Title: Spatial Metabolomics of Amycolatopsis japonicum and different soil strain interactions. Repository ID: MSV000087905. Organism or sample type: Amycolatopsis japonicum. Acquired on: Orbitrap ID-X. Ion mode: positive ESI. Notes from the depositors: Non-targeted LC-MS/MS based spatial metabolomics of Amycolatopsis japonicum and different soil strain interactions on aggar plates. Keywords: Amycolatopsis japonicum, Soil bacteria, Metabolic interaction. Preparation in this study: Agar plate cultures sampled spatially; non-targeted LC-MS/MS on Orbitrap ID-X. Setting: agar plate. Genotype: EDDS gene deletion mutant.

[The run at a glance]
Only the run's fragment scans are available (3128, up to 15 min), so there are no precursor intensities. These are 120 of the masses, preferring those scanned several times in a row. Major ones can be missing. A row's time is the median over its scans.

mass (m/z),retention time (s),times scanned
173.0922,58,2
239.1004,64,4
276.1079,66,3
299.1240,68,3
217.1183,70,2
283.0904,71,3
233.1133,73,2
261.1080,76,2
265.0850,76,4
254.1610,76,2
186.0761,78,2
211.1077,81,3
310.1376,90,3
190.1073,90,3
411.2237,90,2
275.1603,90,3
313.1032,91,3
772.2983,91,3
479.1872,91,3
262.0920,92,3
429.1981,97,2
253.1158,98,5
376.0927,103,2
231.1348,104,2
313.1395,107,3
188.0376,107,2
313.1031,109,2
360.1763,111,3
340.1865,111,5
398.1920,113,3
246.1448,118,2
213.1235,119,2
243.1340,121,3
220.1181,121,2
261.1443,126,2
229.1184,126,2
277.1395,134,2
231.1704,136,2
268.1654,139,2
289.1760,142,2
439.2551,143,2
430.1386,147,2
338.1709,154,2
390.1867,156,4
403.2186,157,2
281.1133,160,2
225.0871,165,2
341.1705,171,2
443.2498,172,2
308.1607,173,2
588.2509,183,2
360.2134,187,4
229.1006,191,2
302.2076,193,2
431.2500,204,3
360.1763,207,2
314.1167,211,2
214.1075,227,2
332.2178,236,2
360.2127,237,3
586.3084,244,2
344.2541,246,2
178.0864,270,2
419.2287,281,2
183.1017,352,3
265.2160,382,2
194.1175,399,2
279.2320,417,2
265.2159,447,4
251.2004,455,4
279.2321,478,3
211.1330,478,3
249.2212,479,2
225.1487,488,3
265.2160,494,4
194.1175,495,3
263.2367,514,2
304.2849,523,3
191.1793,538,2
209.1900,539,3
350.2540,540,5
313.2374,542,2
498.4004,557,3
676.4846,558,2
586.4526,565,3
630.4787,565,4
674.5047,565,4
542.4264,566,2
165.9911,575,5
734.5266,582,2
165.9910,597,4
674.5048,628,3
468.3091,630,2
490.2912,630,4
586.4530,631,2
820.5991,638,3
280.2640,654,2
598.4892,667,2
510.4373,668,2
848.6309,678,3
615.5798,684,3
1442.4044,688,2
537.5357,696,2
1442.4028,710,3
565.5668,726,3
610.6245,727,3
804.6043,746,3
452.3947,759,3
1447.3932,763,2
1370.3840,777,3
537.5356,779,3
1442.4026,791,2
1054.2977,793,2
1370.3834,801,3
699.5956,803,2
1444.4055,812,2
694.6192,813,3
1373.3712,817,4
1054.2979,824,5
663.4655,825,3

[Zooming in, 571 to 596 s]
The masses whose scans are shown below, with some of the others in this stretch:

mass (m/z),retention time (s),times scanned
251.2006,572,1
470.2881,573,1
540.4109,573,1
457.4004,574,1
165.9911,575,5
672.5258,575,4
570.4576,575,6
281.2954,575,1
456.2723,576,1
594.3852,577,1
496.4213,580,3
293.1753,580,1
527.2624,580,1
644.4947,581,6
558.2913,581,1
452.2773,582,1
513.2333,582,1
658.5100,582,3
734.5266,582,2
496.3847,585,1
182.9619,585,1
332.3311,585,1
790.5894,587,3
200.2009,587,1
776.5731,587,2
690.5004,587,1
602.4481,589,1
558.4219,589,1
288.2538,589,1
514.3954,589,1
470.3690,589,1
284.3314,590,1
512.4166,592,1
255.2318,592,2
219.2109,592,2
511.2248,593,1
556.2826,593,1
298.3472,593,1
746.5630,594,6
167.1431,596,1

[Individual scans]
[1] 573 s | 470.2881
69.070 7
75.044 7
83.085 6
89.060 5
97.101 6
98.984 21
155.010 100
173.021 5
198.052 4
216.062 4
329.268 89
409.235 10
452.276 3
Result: Assigned ions: 409.235 C19H38O7P+, 329.268 C19H37O4+, 155.010 C3H8O5P+, 98.984 H4O4P+. Composition C21H45NO8P+; not identified further.

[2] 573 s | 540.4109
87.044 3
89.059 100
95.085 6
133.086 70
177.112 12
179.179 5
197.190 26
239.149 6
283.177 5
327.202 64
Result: Likely formula C27H54O9 ([M+NH4]+, ion C27H58NO9+). Likely class: Carboxylic acids and derivatives.
Structure candidates for C27H54O9 [M+NH4]+, most likely first: CCCCCCCCCCCCCOCCOCCOCCOCCOCCOCCOCC(=O)O (27%) | CCCCCCCCCCCCCOC(=O)COCCOCCOCCOCCOCCOCCO (in silico) (3%) | other (70%)

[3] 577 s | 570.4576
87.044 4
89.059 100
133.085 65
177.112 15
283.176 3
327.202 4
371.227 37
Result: Likely formula C29H60O9 ([M+NH4]+, ion C29H64NO9+).
Structure candidates for C29H60O9 [M+NH4]+, most likely first: CCCCCCCCCCCC(C)OCCOCCOCCOCCOCCOCCOCCOCCO (26%) | CCCCCCCCCCCCCOCCOCCOCCOCCOCCOCCOCCOCCO (14%) | CCCCCCCCCCC(CC)OCCOCCOCCOCCOCCOCCOCCOCCO (in silico) (4%) | CCCCCCC(CCCCCC)OCCOCCOCCOCCOCCOCCOCCOCCO (in silico) (3%) | other (53%)

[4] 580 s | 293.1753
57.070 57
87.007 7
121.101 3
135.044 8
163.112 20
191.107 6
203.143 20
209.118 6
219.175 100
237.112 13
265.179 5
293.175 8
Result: Fragment formulas: 219.175 C15H23O+, 203.143 C14H19O+, 163.112 C11H15O+, 57.070 C4H9+. Likely formula C17H24O4 ([M+H]+, ion C17H25O4+).
Structure candidates for C17H24O4 [M+H]+, most likely first: 3-(3,5-ditert-butyl-4-hydroxyphenyl)-2-oxopropanoic acid, CC(C)(C)c1cc(CC(=O)C(=O)O)cc(C(C)(C)C)c1O (48%) | other (52%)

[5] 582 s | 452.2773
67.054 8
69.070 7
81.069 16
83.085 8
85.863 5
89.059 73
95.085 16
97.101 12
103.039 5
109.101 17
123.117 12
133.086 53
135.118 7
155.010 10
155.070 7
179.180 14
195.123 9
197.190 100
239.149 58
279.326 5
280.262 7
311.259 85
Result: [M+H]+ of LPE 16:1, C21H42NO7P (rule-based lipid annotation).

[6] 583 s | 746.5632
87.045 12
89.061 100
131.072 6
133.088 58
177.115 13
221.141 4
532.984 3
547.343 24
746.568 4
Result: Ion formula probably C37H80NO13+. A better scan would help confirm this.

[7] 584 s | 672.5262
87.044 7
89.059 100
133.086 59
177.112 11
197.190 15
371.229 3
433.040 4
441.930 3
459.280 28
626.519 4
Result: Assigned ions: 459.280 C20H43O11+, 197.190 C13H25O+, 177.112 C8H17O4+, 133.086 C6H13O3+, 89.059 C4H9O2+, 87.044 C4H7O2+. Likely formula C34H70O11 ([M+NH4]+, ion C34H74NO11+).
Structure candidates for C34H70O11 [M+NH4]+, most likely first: CCCCCCCCCCCCCCOCCOCCOCCOCCOCCOCCOCCOCCOCCOCCO (28%) | CCCCCCCCCCCCC(C)OCCOCCOCCOCCOCCOCCOCCOCCOCCOCCO (in silico) (5%) | other (67%)

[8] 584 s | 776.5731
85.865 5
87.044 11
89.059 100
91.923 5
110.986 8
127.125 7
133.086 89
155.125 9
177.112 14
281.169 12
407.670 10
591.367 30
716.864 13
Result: Ion formula probably C38H82NO14+. This spectrum alone may not be enough to confirm it.
Structure candidates for C38H78O14 [M+NH4]+, most likely first: CCCCCCCCCCCCOCCOCCOCCOCCOCCOCCOCCOCCOCCOCCOCCOCCOCCO (23%) | other (77%)

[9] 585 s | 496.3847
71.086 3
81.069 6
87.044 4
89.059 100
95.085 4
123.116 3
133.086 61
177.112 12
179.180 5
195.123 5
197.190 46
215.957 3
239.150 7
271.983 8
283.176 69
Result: Likely formula C25H50O8 ([M+NH4]+, ion C25H54NO8+).

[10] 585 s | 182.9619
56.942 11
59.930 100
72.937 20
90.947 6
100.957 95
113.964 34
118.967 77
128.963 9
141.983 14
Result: Likely inorganic or metal-containing ion.

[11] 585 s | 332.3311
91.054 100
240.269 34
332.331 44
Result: Benzyl-dimethyl-tetradecylammonium, CCCCCCCCCCCCCC[N+](C)(C)Cc1ccccc1 or a close isomer (C23H42N, [M]+). Likely class: Benzene and substituted derivatives.

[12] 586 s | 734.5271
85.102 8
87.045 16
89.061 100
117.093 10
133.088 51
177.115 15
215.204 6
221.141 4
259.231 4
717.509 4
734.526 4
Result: Ion formula probably C35H76NO14+. A better scan would help confirm this.

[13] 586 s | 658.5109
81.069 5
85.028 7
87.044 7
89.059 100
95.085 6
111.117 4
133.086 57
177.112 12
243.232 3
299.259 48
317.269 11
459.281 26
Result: Fragment formulas: 317.269 C18H37O4+, 299.259 C18H35O3+, 177.112 C8H17O4+, 133.086 C6H13O3+, 89.059 C4H9O2+, 87.044 C4H7O2+. Likely formula C33H68O11 ([M+NH4]+, ion C33H72NO11+).
Structure candidates for C33H68O11 [M+NH4]+, most likely first: C13-Alcohol-10-ethoxylate, CCCCCCCCCCCCCOCCOCCOCCOCCOCCOCCOCCOCCOCCOCCO (22%) | CCCCCCCCCCCC(C)OCCOCCOCCOCCOCCOCCOCCOCCOCCOCCO (20%) | CC(C)CCCCCCCCCCOCCOCCOCCOCCOCCOCCOCCOCCOCCOCCO (5%) | other (53%)

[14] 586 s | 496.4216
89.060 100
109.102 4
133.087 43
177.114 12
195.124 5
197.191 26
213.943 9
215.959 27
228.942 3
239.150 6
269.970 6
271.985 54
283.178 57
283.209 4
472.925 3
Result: Ion formula probably C26H58NO7+. A better scan would help confirm this.

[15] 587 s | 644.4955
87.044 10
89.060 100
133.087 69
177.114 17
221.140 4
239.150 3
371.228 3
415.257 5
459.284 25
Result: Likely formula C32H66O11 ([M+NH4]+, ion C32H70NO11+).
Structure candidates for C32H66O11 [M+NH4]+, most likely first: CCCCCCCCCCCCOCCOCCOCCOCCOCCOCCOCCOCCOCCOCCO (37%) | CC(C)CC(C)CC(CC(C)C)OCCOCCOCCOCCOCCOCCOCCOCCOCCOCCO (6%) | CCCCCCCCCCC(C)OCCOCCOCCOCCOCCOCCOCCOCCOCCOCCO (in silico) (4%) | other (53%)

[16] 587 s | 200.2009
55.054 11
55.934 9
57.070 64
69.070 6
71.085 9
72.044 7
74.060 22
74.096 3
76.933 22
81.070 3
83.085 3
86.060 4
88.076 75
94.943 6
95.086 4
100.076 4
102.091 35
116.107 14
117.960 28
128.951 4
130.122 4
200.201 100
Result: [M+H]+ of C12H25NO; probably Dodecanamide, CCCCCCCCCCCC(N)=O or a near isomer.

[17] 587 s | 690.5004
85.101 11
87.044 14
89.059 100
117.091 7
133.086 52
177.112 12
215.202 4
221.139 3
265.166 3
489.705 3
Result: Tentatively CCCCCCCCCOCCOCCOCCOCCOCCOCCOCCOCCOCCOCCOCCOCCO (C33H68O13, [M+NH4]+).
Structure candidates for C33H68O13 [M+NH4]+, most likely first: CCCCCCCCCOCCOCCOCCOCCOCCOCCOCCOCCOCCOCCOCCOCCO (51%) | other (49%)

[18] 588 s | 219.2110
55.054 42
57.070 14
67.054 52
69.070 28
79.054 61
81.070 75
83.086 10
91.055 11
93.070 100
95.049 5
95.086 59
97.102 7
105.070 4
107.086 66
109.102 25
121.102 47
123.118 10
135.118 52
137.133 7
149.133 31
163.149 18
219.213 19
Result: Composition C16H27+; not identified further.

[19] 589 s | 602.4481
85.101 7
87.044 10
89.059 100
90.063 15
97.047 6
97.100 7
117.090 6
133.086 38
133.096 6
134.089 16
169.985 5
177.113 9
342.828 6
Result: Peaks explained: 133.086 C6H13O3+, 97.100 C7H13+, 89.059 C4H9O2+, 87.044 C4H7O2+. Likely formula C29H60O11 ([M+NH4]+, ion C29H64NO11+).
Structure candidates for C29H60O11 [M+NH4]+, most likely first: CCCCCCCCCOCCOCCOCCOCCOCCOCCOCCOCCOCCOCCO (49%) | other (51%)

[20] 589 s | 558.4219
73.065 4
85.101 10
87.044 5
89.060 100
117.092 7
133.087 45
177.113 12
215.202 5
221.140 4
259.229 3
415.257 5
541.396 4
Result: Assigned product ions: 117.092 C6H13O2+, 89.060 C4H9O2+, 87.044 C4H7O2+, 85.101 C6H13+, 73.065 C4H9O+. Tentatively CCCCCCCCCOCCOCCOCCOCCOCCOCCOCCOCCOCCO (C27H56O10, [M+NH4]+). Likely class: Organooxygen compounds.
Structure candidates for C27H56O10 [M+NH4]+, most likely first: CCCCCCCCCOCCOCCOCCOCCOCCOCCOCCOCCOCCO (70%) | other (30%)

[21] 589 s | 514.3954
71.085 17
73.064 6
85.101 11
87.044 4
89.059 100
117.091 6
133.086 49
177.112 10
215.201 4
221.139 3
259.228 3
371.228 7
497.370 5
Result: Tentatively CCCCCCCCCOCCOCCOCCOCCOCCOCCOCCOCCO (C25H52O9, [M+NH4]+).
Structure candidates for C25H52O9 [M+NH4]+, most likely first: CCCCCCCCCOCCOCCOCCOCCOCCOCCOCCOCCO (64%) | other (36%)

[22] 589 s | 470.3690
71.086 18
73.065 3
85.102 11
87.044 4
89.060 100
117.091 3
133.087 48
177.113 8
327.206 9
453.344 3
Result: Assigned product ions: 89.060 C4H9O2+, 71.086 C5H11+. Tentatively CCCCCCCCCOCCOCCOCCOCCOCCOCCOCCO (C23H48O8, [M+NH4]+).
Structure candidates for C23H48O8 [M+NH4]+, most likely first: CCCCCCCCCOCCOCCOCCOCCOCCOCCOCCO (61%) | other (39%)

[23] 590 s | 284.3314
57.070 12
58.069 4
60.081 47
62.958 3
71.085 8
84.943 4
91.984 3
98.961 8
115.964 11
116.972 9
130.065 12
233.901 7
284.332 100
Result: Likely formula C19H42N ([M]+, ion C19H42N+). A better scan would help confirm this.
Structure candidates for C19H42N [M]+, most likely first: cetrimonium, CCCCCCCCCCCCCCCC[N+](C)(C)C (16%) | other (84%)

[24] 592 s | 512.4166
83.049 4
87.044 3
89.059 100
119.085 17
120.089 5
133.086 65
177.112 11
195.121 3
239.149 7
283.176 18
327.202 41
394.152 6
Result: Likely formula C26H54O8 ([M+NH4]+, ion C26H58NO8+). Likely class: Organooxygen compounds.

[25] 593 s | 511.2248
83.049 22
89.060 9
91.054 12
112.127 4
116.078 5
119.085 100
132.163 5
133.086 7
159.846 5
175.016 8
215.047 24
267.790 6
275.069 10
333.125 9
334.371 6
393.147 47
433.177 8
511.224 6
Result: Peaks explained: 215.047 C9H12O4P+, 119.085 C9H11+, 91.054 C7H7+, 83.049 C5H7O+. Ion formula probably C29H36O6P+.
Structure candidates for C29H35O6P [M+H]+, most likely first: CC(C)(c1ccccc1)c1ccc(OP2(=O)OCC(CO)(CO)CO2)c(C(C)(C)c2ccccc2)c1 (in silico) (10%) | other (90%)

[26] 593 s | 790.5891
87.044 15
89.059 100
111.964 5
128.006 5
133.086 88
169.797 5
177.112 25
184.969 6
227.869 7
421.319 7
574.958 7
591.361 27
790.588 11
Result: Likely formula C39H80O14 ([M+NH4]+, ion C39H84NO14+).

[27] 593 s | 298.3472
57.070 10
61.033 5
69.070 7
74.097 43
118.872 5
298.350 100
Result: Fragments with one fitting formula: 74.097 C4H12N+, 69.070 C5H9+, 57.070 C4H9+. Candidate ion formulas, none certain: C20H44N+ 0.90. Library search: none.

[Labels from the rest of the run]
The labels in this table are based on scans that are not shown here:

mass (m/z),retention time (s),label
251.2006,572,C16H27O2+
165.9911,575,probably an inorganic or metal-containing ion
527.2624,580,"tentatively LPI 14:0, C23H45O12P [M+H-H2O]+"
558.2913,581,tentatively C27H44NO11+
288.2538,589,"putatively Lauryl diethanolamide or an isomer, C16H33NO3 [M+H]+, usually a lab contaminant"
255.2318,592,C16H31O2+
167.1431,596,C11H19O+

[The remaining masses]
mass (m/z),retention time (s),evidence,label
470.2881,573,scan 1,C21H45NO8P+
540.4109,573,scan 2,probably C27H54O9 [M+NH4]+
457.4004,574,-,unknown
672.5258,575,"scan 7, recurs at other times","probably C34H70O11 [M+NH4]+ (perhaps background, or a peak's tail)"
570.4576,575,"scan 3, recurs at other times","probably C29H60O9 [M+NH4]+ (perhaps background, or a peak's tail)"
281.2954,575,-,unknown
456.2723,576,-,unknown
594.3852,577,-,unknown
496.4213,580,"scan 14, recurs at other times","tentatively C26H58NO7+ (perhaps background, or a peak's tail)"
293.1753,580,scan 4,probably C17H24O4 [M+H]+
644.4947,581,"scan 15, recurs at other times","probably C32H66O11 [M+NH4]+ (perhaps background, or a peak's tail)"
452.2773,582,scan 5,"LPE 16:1, C21H42NO7P [M+H]+"
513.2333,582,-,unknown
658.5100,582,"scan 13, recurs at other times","probably C33H68O11 [M+NH4]+ (perhaps background, or a peak's tail)"
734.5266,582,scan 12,tentatively C35H76NO14+
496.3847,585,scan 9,probably C25H50O8 [M+NH4]+
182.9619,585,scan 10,probably an inorganic or metal-containing ion
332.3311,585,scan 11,"Benzyl-dimethyl-tetradecylammonium or an isomer, C23H42N [M]+, usually a lab contaminant"
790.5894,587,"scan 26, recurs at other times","probably C39H80O14 [M+NH4]+ (perhaps background, or a peak's tail)"
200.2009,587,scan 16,"likely Dodecanamide or an isomer, C12H25NO [M+H]+, usually a lab contaminant"
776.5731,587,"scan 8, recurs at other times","tentatively C38H82NO14+ (perhaps background, or a peak's tail)"
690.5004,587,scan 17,"tentatively CCCCCCCCCOCCOCCOCCOCCOCCOCCOCCOCCOCCOCCOCCOCCO, C33H68O13 [M+NH4]+, usually a lab contaminant"
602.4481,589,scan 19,probably C29H60O11 [M+NH4]+
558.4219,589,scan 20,"tentatively CCCCCCCCCOCCOCCOCCOCCOCCOCCOCCOCCOCCO, C27H56O10 [M+NH4]+, usually a lab contaminant"
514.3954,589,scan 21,"tentatively CCCCCCCCCOCCOCCOCCOCCOCCOCCOCCOCCO, C25H52O9 [M+NH4]+, usually a lab contaminant"
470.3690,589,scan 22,"tentatively CCCCCCCCCOCCOCCOCCOCCOCCOCCOCCO, C23H48O8 [M+NH4]+, usually a lab contaminant"
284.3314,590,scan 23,probably C19H42N [M]+
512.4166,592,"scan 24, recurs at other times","probably C26H54O8 [M+NH4]+ (perhaps background, or a peak's tail)"
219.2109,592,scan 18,C16H27+
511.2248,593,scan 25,tentatively C29H36O6P+
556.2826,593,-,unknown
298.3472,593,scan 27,unknown
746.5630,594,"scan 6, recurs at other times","tentatively C37H80NO13+ (perhaps background, or a peak's tail)"